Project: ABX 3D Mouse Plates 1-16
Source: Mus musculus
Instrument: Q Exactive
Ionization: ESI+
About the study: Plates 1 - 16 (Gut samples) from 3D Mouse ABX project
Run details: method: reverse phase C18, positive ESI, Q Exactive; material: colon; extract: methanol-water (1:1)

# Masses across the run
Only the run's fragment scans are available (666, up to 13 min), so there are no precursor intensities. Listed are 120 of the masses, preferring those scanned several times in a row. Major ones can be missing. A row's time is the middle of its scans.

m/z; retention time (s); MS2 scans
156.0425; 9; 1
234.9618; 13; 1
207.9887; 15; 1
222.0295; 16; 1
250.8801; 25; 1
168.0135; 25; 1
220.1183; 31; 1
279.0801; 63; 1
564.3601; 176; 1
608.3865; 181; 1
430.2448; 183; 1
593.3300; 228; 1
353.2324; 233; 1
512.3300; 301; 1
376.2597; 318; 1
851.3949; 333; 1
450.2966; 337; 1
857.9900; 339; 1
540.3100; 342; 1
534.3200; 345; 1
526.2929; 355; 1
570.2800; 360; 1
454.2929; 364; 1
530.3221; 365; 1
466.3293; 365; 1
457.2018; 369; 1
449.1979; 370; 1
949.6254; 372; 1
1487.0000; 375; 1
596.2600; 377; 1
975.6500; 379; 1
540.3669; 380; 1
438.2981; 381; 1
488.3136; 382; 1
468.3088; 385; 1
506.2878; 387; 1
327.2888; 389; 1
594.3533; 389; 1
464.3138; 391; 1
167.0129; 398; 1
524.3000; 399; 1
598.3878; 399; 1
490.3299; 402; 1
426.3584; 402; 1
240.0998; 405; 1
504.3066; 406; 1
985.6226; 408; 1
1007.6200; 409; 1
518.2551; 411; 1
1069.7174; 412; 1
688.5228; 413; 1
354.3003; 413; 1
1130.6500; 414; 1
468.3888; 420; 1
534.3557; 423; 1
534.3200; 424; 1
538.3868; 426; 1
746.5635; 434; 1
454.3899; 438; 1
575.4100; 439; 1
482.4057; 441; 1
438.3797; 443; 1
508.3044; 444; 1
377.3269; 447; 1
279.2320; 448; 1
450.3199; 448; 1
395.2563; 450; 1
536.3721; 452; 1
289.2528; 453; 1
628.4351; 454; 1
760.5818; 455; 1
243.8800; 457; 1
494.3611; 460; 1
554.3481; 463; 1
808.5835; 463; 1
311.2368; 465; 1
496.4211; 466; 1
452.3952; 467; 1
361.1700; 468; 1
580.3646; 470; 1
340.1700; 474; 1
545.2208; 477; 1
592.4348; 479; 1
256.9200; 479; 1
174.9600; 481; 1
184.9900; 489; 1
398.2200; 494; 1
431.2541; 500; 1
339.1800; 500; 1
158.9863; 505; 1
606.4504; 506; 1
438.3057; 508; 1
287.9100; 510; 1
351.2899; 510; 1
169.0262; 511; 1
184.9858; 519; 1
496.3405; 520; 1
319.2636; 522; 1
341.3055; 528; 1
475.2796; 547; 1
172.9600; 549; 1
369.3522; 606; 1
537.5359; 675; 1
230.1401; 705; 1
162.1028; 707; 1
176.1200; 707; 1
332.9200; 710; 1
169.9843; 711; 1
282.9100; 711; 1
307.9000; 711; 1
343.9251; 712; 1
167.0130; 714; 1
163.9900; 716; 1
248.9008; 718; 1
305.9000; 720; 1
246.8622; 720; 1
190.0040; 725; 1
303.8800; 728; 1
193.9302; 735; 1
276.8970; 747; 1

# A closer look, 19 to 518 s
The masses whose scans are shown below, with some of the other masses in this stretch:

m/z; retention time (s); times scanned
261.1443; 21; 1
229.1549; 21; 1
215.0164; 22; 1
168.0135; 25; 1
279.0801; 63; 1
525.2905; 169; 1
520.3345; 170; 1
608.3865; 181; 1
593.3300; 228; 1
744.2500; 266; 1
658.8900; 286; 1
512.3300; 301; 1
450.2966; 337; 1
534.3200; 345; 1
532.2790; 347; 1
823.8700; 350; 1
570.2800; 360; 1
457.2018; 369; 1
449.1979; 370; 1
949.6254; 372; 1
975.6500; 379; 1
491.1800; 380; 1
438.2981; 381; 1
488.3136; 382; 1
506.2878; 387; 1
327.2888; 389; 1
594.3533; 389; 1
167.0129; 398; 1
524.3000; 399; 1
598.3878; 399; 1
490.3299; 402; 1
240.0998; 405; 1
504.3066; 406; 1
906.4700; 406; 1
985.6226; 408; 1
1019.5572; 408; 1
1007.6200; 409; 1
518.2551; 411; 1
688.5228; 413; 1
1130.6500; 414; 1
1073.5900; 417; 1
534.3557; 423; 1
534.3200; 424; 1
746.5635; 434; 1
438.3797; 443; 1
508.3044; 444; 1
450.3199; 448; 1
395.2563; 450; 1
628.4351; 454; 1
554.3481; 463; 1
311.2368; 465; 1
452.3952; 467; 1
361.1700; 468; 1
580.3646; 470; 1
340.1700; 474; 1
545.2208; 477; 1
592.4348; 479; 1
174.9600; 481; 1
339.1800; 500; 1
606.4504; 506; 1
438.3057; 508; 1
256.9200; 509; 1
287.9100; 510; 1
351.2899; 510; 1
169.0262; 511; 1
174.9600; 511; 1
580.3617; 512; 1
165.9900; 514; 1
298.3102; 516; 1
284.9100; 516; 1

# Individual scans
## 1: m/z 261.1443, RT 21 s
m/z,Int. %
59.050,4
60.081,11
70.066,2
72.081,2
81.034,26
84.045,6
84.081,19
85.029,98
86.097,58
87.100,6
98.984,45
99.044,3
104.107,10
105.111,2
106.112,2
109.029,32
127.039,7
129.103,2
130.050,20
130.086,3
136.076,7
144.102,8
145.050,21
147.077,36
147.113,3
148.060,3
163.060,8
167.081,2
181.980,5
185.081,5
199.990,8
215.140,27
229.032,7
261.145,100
C11H21N2O5+; most likely C11H20N2O5 as [M+H]+. No structure assigned. Class: Carboxylic acids and derivatives.
Peak assignments: 261.145 = precursor; 215.140 = C10H19N2O3+ (CH2O2 lost); 185.081 = C9H13O4+ (C2H8N2O lost); 163.060 = C6H11O5+ (C5H10N2 lost); 147.077 = C5H11N2O3+ (C6H10O2 lost); 145.050 = C6H9O4+ (C5H12N2O lost); 144.102 = C7H14NO2+ (C4H7NO3 lost); 136.076 = C8H10NO+; 130.050 = C5H8NO3+ (C6H13NO2 lost); 127.039 = C6H7O3+ (C5H14N2O2 lost); 109.029 = C6H5O2+; 104.107 = C5H14NO+ (C6H7NO4 lost); 86.097 = C5H12N+ (C6H9NO5 lost); 85.029 = C4H5O2+ (C7H16N2O3 lost); 84.081 = C5H10N+ (C6H11NO5 lost); 84.045 = C4H6NO+ (C7H15NO4 lost); 81.034 = C5H5O+ (C6H16N2O4 lost); 60.081 = C3H10N+; 59.050 = C3H7O+

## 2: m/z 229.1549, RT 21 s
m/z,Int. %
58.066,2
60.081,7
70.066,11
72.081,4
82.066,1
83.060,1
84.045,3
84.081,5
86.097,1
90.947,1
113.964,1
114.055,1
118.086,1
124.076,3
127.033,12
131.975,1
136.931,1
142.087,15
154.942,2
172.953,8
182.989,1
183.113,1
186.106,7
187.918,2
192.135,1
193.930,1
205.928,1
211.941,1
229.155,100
The ion is C11H21N2O3+. This scan alone may not settle the call.
Peak assignments: 229.155 = precursor; 183.113 = C9H15N2O2+ (C2H6O lost); 142.087 = C7H12NO2+ (C4H9NO lost); 124.076 = C7H10NO+ (C4H11NO2 lost); 118.086 = C5H12NO2+ (C6H9NO lost); 114.055 = C5H8NO2+ (C6H13NO lost); 86.097 = C5H12N+ (C6H9NO3 lost); 84.081 = C5H10N+ (C6H11NO3 lost); 84.045 = C4H6NO+ (C7H15NO2 lost); 83.060 = C4H7N2+ (C7H14O3 lost); 72.081 = C4H10N+ (C7H11NO3 lost); 70.066 = C4H8N+ (C7H13NO3 lost); 60.081 = C3H10N+ (C8H11NO3 lost); 58.066 = C3H8N+ (C8H13NO3 lost)
Candidates for C11H20N2O3 [M]+, with the chance of each: 0.25 Tmap, CC(C(=O)N1CCCC1C(=O)[O-])[N+](C)(C)C; 0.75 something else

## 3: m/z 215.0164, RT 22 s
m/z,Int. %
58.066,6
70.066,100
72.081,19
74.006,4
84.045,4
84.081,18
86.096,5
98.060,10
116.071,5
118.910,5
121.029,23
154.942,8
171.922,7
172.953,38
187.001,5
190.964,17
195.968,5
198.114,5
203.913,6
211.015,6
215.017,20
No confident formula. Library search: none.

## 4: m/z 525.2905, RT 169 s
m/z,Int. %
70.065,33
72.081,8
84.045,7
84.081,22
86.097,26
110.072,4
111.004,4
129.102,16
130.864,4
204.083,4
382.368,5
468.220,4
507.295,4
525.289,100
Low-mass fragments fit 129.102 C6H13N2O+, 86.097 C5H12N+, 84.081 C5H10N+, 84.045 C4H6NO+, 72.081 C4H10N+, 70.065 C4H8N+. Possible markers: 86.097 (leucine or isoleucine immonium), 84.081 (lysine or pipecolate immonium), 84.045 (glutamate or glutamine fragment). No confident formula. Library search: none.

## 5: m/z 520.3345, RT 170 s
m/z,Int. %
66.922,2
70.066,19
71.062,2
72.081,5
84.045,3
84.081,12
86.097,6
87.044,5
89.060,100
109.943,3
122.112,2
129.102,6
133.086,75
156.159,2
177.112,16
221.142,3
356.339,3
[M+NH4]+ of C22H46O12: undecaethylene glycol, OCCOCCOCCOCCOCCOCCOCCOCCOCCOCCOCCO. Class: Organooxygen compounds.
Peak assignments: 177.112 = C8H17O4+ (*CCOCCOCCOCCO); 133.086 = C6H13O3+ (*CCOCCOCCO); 89.060 = C4H9O2+ (*CCOCCO); 87.044 = C4H7O2+
Candidates for C22H46O12 [M+NH4]+, with the chance of each: 0.93 undecaethylene glycol, OCCOCCOCCOCCOCCOCCOCCOCCOCCOCCOCCO; 0.07 something else

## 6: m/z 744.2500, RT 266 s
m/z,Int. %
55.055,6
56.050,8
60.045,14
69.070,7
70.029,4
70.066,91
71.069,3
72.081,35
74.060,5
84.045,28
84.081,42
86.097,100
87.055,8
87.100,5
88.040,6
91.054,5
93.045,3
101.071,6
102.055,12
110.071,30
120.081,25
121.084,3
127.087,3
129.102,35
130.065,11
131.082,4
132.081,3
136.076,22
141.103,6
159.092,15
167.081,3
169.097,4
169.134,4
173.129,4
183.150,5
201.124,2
Low-mass fragments fit 159.092 C10H11N2+, 141.103 C7H13N2O+, 136.076 C8H10NO+, 130.065 C9H8N+, 129.102 C6H13N2O+, 120.081 C8H10N+, 110.071 C5H8N3+, 102.055 C4H8NO2+, 101.071 C4H9N2O+, 91.054 C7H7+, 88.040 C3H6NO2+, 87.055 C3H7N2O+, 86.097 C5H12N+, 84.081 C5H10N+, 84.045 C4H6NO+, 72.081 C4H10N+, 70.066 C4H8N+, 69.070 C5H9+, 60.045 C2H6NO+, 56.050 C3H6N+, 55.055 C4H7+. Possible markers: 136.076 (tyrosine immonium), 120.081 (phenylalanine immonium), 110.071 (histidine immonium). No confident formula. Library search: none.

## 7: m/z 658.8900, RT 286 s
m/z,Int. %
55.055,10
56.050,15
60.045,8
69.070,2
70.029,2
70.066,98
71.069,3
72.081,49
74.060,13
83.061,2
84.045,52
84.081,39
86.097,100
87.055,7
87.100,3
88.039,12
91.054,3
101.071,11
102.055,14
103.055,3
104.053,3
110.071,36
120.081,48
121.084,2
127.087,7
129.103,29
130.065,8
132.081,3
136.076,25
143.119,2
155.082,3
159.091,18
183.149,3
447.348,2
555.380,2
Low-mass fragments fit 159.091 C10H11N2+, 136.076 C8H10NO+, 130.065 C9H8N+, 129.103 C6H13N2O+, 127.087 C6H11N2O+, 120.081 C8H10N+, 110.071 C5H8N3+, 102.055 C4H8NO2+, 101.071 C4H9N2O+, 88.039 C3H6NO2+, 87.055 C3H7N2O+, 86.097 C5H12N+, 84.081 C5H10N+, 84.045 C4H6NO+, 74.060 C3H8NO+, 72.081 C4H10N+, 70.066 C4H8N+, 60.045 C2H6NO+, 56.050 C3H6N+, 55.055 C4H7+. Possible markers: 159.091 (tryptophan immonium), 136.076 (tyrosine immonium), 120.081 (phenylalanine immonium). No confident formula. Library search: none.

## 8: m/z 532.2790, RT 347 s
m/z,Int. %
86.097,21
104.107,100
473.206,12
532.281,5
Neutral losses: C3H9N to 473.206. Low-mass fragments fit 104.107 C5H14NO+, 86.097 C5H12N+. Possible markers: 104.107 (choline), 86.097 (leucine or isoleucine immonium). No confident formula. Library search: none.

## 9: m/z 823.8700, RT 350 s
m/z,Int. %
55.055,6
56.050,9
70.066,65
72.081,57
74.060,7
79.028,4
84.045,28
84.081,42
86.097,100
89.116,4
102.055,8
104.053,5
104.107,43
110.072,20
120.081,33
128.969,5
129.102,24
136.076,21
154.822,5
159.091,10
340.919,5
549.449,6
Low-mass fragments fit 159.091 C10H11N2+, 136.076 C8H10NO+, 129.102 C6H13N2O+, 120.081 C8H10N+, 110.072 C5H8N3+, 104.107 C5H14NO+, 102.055 C4H8NO2+, 86.097 C5H12N+, 84.081 C5H10N+, 84.045 C4H6NO+, 74.060 C3H8NO+, 72.081 C4H10N+, 70.066 C4H8N+, 56.050 C3H6N+, 55.055 C4H7+. Possible markers: 136.076 (tyrosine immonium), 120.081 (phenylalanine immonium), 110.072 (histidine immonium). No confident formula. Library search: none.

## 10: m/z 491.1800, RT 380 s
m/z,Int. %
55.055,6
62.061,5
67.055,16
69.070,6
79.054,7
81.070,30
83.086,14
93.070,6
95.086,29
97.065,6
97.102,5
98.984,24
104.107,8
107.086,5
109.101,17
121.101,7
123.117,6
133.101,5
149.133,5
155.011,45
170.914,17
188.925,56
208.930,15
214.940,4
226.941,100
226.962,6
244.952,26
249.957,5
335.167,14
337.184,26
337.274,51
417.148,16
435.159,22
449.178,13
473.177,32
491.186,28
Low-mass fragments fit 149.133 C11H17+, 123.117 C9H15+, 121.101 C9H13+, 109.101 C8H13+, 104.107 C5H14NO+, 97.102 C7H13+, 97.065 C6H9O+, 95.086 C7H11+, 93.070 C7H9+, 83.086 C6H11+, 81.070 C6H9+, 79.054 C6H7+, 69.070 C5H9+, 67.055 C5H7+, 55.055 C4H7+. No confident formula. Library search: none.

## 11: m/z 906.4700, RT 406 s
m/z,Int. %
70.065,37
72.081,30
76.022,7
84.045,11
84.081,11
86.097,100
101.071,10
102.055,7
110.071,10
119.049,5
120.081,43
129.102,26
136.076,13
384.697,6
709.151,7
Tentative composition C40H64N11O13+. The call may need more than this one scan.
Peak assignments: 136.076 = C8H10NO+; 129.102 = C6H13N2O+; 120.081 = C8H10N+; 119.049 = C8H7O+; 110.071 = C5H8N3+; 102.055 = C4H8NO2+; 101.071 = C4H9N2O+; 86.097 = C5H12N+; 84.081 = C5H10N+; 84.045 = C4H6NO+; 72.081 = C4H10N+; 70.065 = C4H8N+

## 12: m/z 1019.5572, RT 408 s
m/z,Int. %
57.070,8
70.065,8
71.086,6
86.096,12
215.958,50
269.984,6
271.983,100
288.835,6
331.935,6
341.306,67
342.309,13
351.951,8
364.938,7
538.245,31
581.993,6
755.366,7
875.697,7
Low-mass fragments fit 86.096 C5H12N+, 71.086 C5H11+, 70.065 C4H8N+, 57.070 C4H9+. No confident formula. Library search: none.

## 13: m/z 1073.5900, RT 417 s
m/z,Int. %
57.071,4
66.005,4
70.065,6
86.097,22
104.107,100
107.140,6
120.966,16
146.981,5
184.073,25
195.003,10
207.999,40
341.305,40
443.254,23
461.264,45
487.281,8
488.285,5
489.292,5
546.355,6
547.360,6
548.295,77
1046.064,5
Low-mass fragments fit 104.107 C5H14NO+, 86.097 C5H12N+, 70.065 C4H8N+. Possible markers: 104.107 (choline). No confident formula. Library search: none.

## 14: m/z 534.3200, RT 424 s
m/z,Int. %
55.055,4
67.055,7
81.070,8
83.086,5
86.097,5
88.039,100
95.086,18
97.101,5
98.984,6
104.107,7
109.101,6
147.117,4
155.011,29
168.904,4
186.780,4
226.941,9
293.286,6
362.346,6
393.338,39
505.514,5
Candidate ion formulas, none certain: C26H49NO8P+, score 0.64. Top candidate: [M+H]+ of C26H48NO8P. Assuming C26H49NO8P+: fragments: 393.338 C25H45O3+, 155.011 C3H8O5P+, 147.117 C11H15+, 109.101 C8H13+, 104.107 C5H14NO+, 98.984 H4O4P+, 97.101 C7H13+, 95.086 C7H11+, 88.039 C3H6NO2+, 86.097 C5H12N+, 83.086 C6H11+, 81.070 C6H9+, 67.055 C5H7+. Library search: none.

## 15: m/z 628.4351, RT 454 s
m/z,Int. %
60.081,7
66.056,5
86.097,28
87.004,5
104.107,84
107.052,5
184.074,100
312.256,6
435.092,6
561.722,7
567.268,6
Tentatively the lipid LPC 26:4 (C34H62NO7P, [M+H]+).
Peak assignments: 184.074 = C5H15NO4P+; 104.107 = C5H14NO+; 86.097 = C5H12N+; 60.081 = C3H10N+

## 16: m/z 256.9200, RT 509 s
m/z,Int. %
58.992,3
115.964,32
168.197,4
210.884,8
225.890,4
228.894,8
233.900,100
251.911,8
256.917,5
Reads as inorganic or metal-containing ion.

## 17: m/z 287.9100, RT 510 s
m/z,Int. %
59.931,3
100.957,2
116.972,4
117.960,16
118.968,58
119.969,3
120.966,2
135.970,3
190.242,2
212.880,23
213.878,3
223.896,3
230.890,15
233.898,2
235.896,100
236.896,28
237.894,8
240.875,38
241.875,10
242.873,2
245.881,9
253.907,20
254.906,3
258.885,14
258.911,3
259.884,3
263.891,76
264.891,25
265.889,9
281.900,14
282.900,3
Reads as inorganic or metal-containing ion.

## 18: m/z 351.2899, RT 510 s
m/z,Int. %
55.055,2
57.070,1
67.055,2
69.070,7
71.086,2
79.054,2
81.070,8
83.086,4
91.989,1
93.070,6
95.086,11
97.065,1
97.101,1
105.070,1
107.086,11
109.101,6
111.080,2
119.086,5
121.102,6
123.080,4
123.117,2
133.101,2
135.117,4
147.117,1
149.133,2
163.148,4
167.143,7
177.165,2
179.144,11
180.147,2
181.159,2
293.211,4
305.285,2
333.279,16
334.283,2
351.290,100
[M+H]+ of C22H38O3; a weak lead is 3,4-Dimethyl-5-pentyl-2-furanundecanoic acid, CCCCCc1oc(CCCCCCCCCCC(=O)O)c(C)c1C or something close to it.
Peak assignments: 351.290 = precursor; 333.279 = C22H37O2+ (H2O lost); 305.285 = C21H37O+ (CH2O2 lost); 293.211 = C18H29O3+ (C4H10 lost); 181.159 = C12H21O+ (C10H18O2 lost); 179.144 = C12H19O+ (C10H20O2 lost); 177.165 = C13H21+ (C9H18O3 lost); 167.143 = C11H19O+ (C11H20O2 lost); 163.148 = C12H19+ (C10H20O3 lost); 149.133 = C11H17+; 147.117 = C11H15+; 135.117 = C10H15+; 133.101 = C10H13+; 123.117 = C9H15+; 123.080 = C8H11O+; 121.102 = C9H13+; 119.086 = C9H11+; 111.080 = C7H11O+; 109.101 = C8H13+; 107.086 = C8H11+; 105.070 = C8H9+; 97.101 = C7H13+; 97.065 = C6H9O+; 95.086 = C7H11+; 93.070 = C7H9+; 83.086 = C6H11+; 81.070 = C6H9+; 79.054 = C6H7+; 71.086 = C5H11+; 69.070 = C5H9+; 67.055 = C5H7+; 57.070 = C4H9+; 55.055 = C4H7+

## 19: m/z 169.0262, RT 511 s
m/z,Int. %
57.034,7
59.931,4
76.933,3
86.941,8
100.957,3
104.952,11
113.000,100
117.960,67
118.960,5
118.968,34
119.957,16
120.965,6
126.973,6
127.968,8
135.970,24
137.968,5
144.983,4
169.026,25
Tentative composition C4H10O5P+. This scan alone may not settle the call. Some main peaks are unassigned, so the spectrum may be mixed.

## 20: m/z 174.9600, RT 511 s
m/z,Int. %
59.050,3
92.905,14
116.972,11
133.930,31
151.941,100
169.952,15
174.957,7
Reads as inorganic or metal-containing ion.

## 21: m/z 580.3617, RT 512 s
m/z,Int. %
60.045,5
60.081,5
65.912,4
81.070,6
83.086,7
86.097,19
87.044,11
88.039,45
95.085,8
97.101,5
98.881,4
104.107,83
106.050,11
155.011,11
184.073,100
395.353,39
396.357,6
Tentatively the lipid LPS 22:1 (C28H54NO9P, [M+H]+).
Peak assignments: 395.353 = C25H47O3+ (C3H8NO6P lost); 184.073 = C5H15NO4P+; 155.011 = C3H8O5P+; 106.050 = C3H8NO3+; 104.107 = C5H14NO+; 97.101 = C7H13+; 95.085 = C7H11+; 88.039 = C3H6NO2+; 87.044 = C4H7O2+; 86.097 = C5H12N+; 83.086 = C6H11+; 81.070 = C6H9+; 60.081 = C3H10N+; 60.045 = C2H6NO+

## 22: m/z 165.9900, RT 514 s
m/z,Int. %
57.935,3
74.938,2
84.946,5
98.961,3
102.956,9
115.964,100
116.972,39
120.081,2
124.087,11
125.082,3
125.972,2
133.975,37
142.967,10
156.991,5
Reads as inorganic or metal-containing ion.

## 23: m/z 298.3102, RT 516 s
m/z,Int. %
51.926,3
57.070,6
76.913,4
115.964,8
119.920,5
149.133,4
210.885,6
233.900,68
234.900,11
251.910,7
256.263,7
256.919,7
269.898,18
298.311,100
Tentative composition C19H40NO+. This scan alone may not settle the call.

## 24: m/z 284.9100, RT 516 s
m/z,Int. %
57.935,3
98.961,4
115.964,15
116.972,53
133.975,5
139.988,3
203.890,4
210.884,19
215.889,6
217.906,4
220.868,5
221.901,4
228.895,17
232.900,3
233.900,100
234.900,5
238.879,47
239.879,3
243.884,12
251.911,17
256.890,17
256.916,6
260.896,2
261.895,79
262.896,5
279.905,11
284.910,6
Reads as inorganic or metal-containing ion.

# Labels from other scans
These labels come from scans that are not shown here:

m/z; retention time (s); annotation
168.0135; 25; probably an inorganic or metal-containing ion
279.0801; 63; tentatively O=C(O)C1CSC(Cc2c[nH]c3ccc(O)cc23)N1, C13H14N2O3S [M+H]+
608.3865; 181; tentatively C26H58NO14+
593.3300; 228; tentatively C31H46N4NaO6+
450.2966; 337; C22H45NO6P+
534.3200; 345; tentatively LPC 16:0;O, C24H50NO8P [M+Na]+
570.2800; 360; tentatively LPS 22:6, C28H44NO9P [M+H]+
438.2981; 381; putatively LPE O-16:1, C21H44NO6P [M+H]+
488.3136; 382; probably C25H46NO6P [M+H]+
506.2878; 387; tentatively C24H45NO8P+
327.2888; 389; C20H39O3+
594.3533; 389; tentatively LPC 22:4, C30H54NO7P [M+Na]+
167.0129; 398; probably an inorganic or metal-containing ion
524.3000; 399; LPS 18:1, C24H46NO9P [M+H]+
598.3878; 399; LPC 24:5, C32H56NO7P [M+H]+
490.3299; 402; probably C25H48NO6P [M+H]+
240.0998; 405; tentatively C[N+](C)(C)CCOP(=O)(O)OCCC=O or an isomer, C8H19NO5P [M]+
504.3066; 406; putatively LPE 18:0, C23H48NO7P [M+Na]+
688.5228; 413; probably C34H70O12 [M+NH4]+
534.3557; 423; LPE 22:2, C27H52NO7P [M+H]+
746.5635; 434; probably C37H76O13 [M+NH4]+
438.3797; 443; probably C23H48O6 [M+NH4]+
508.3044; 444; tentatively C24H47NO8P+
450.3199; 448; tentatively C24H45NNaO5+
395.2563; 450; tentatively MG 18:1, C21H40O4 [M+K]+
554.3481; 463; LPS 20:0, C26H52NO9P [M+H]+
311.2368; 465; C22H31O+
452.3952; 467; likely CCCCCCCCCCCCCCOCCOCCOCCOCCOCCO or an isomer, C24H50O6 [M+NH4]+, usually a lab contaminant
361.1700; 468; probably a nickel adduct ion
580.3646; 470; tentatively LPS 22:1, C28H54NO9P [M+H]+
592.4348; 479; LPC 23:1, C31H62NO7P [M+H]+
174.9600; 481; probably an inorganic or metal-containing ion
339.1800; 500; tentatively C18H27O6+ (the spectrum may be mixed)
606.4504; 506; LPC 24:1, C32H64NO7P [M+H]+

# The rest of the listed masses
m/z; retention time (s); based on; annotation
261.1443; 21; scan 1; probably C11H20N2O5 [M+H]+
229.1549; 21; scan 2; probably C11H21N2O3+
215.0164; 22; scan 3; unassigned
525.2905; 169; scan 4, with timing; probably [M+Na]+ of the molecule that gives 520.3345 (undecaethylene glycol), usually a lab contaminant
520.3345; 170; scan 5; undecaethylene glycol, C22H46O12 [M+NH4]+, usually a lab contaminant
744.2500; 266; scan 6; unassigned
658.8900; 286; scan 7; unassigned
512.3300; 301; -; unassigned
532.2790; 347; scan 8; unassigned
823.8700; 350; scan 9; unassigned
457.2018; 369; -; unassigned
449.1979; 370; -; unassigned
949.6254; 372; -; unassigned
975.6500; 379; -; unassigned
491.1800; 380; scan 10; unassigned
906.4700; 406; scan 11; tentatively C40H64N11O13+
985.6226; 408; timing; probably [2M+Na]+ of the molecule that gives 504.3066 (putatively LPE 18:0)
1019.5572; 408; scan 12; unassigned
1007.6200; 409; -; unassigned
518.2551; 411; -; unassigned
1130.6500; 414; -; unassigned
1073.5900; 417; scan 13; unassigned
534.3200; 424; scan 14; unassigned
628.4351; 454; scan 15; tentatively LPC 26:4, C34H62NO7P [M+H]+
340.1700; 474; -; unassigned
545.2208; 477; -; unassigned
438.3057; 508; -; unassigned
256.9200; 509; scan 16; probably an inorganic or metal-containing ion
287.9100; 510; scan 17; probably an inorganic or metal-containing ion
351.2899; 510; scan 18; tentatively 3,4-Dimethyl-5-pentyl-2-furanundecanoic acid or an isomer, C22H38O3 [M+H]+
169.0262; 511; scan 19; tentatively C4H10O5P+ (the spectrum may be mixed)
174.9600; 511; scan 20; probably an inorganic or metal-containing ion
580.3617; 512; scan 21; tentatively LPS 22:1, C28H54NO9P [M+H]+
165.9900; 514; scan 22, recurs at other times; probably an inorganic or metal-containing ion (perhaps background, or a peak's tail)
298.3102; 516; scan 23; tentatively C19H40NO+
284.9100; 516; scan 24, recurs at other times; probably an inorganic or metal-containing ion (perhaps background, or a peak's tail)

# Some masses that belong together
- At 170 s, 2 masses probably come from one molecule, undecaethylene glycol (C22H46O12), usually a lab contaminant: 520.3345 [M+NH4]+ and 525.2905 [M+Na]+.
- At 406 s, 2 masses probably come from one molecule, putatively LPE 18:0 (C23H48NO7P): 504.3066 [M+Na]+ and 985.6226 [2M+Na]+.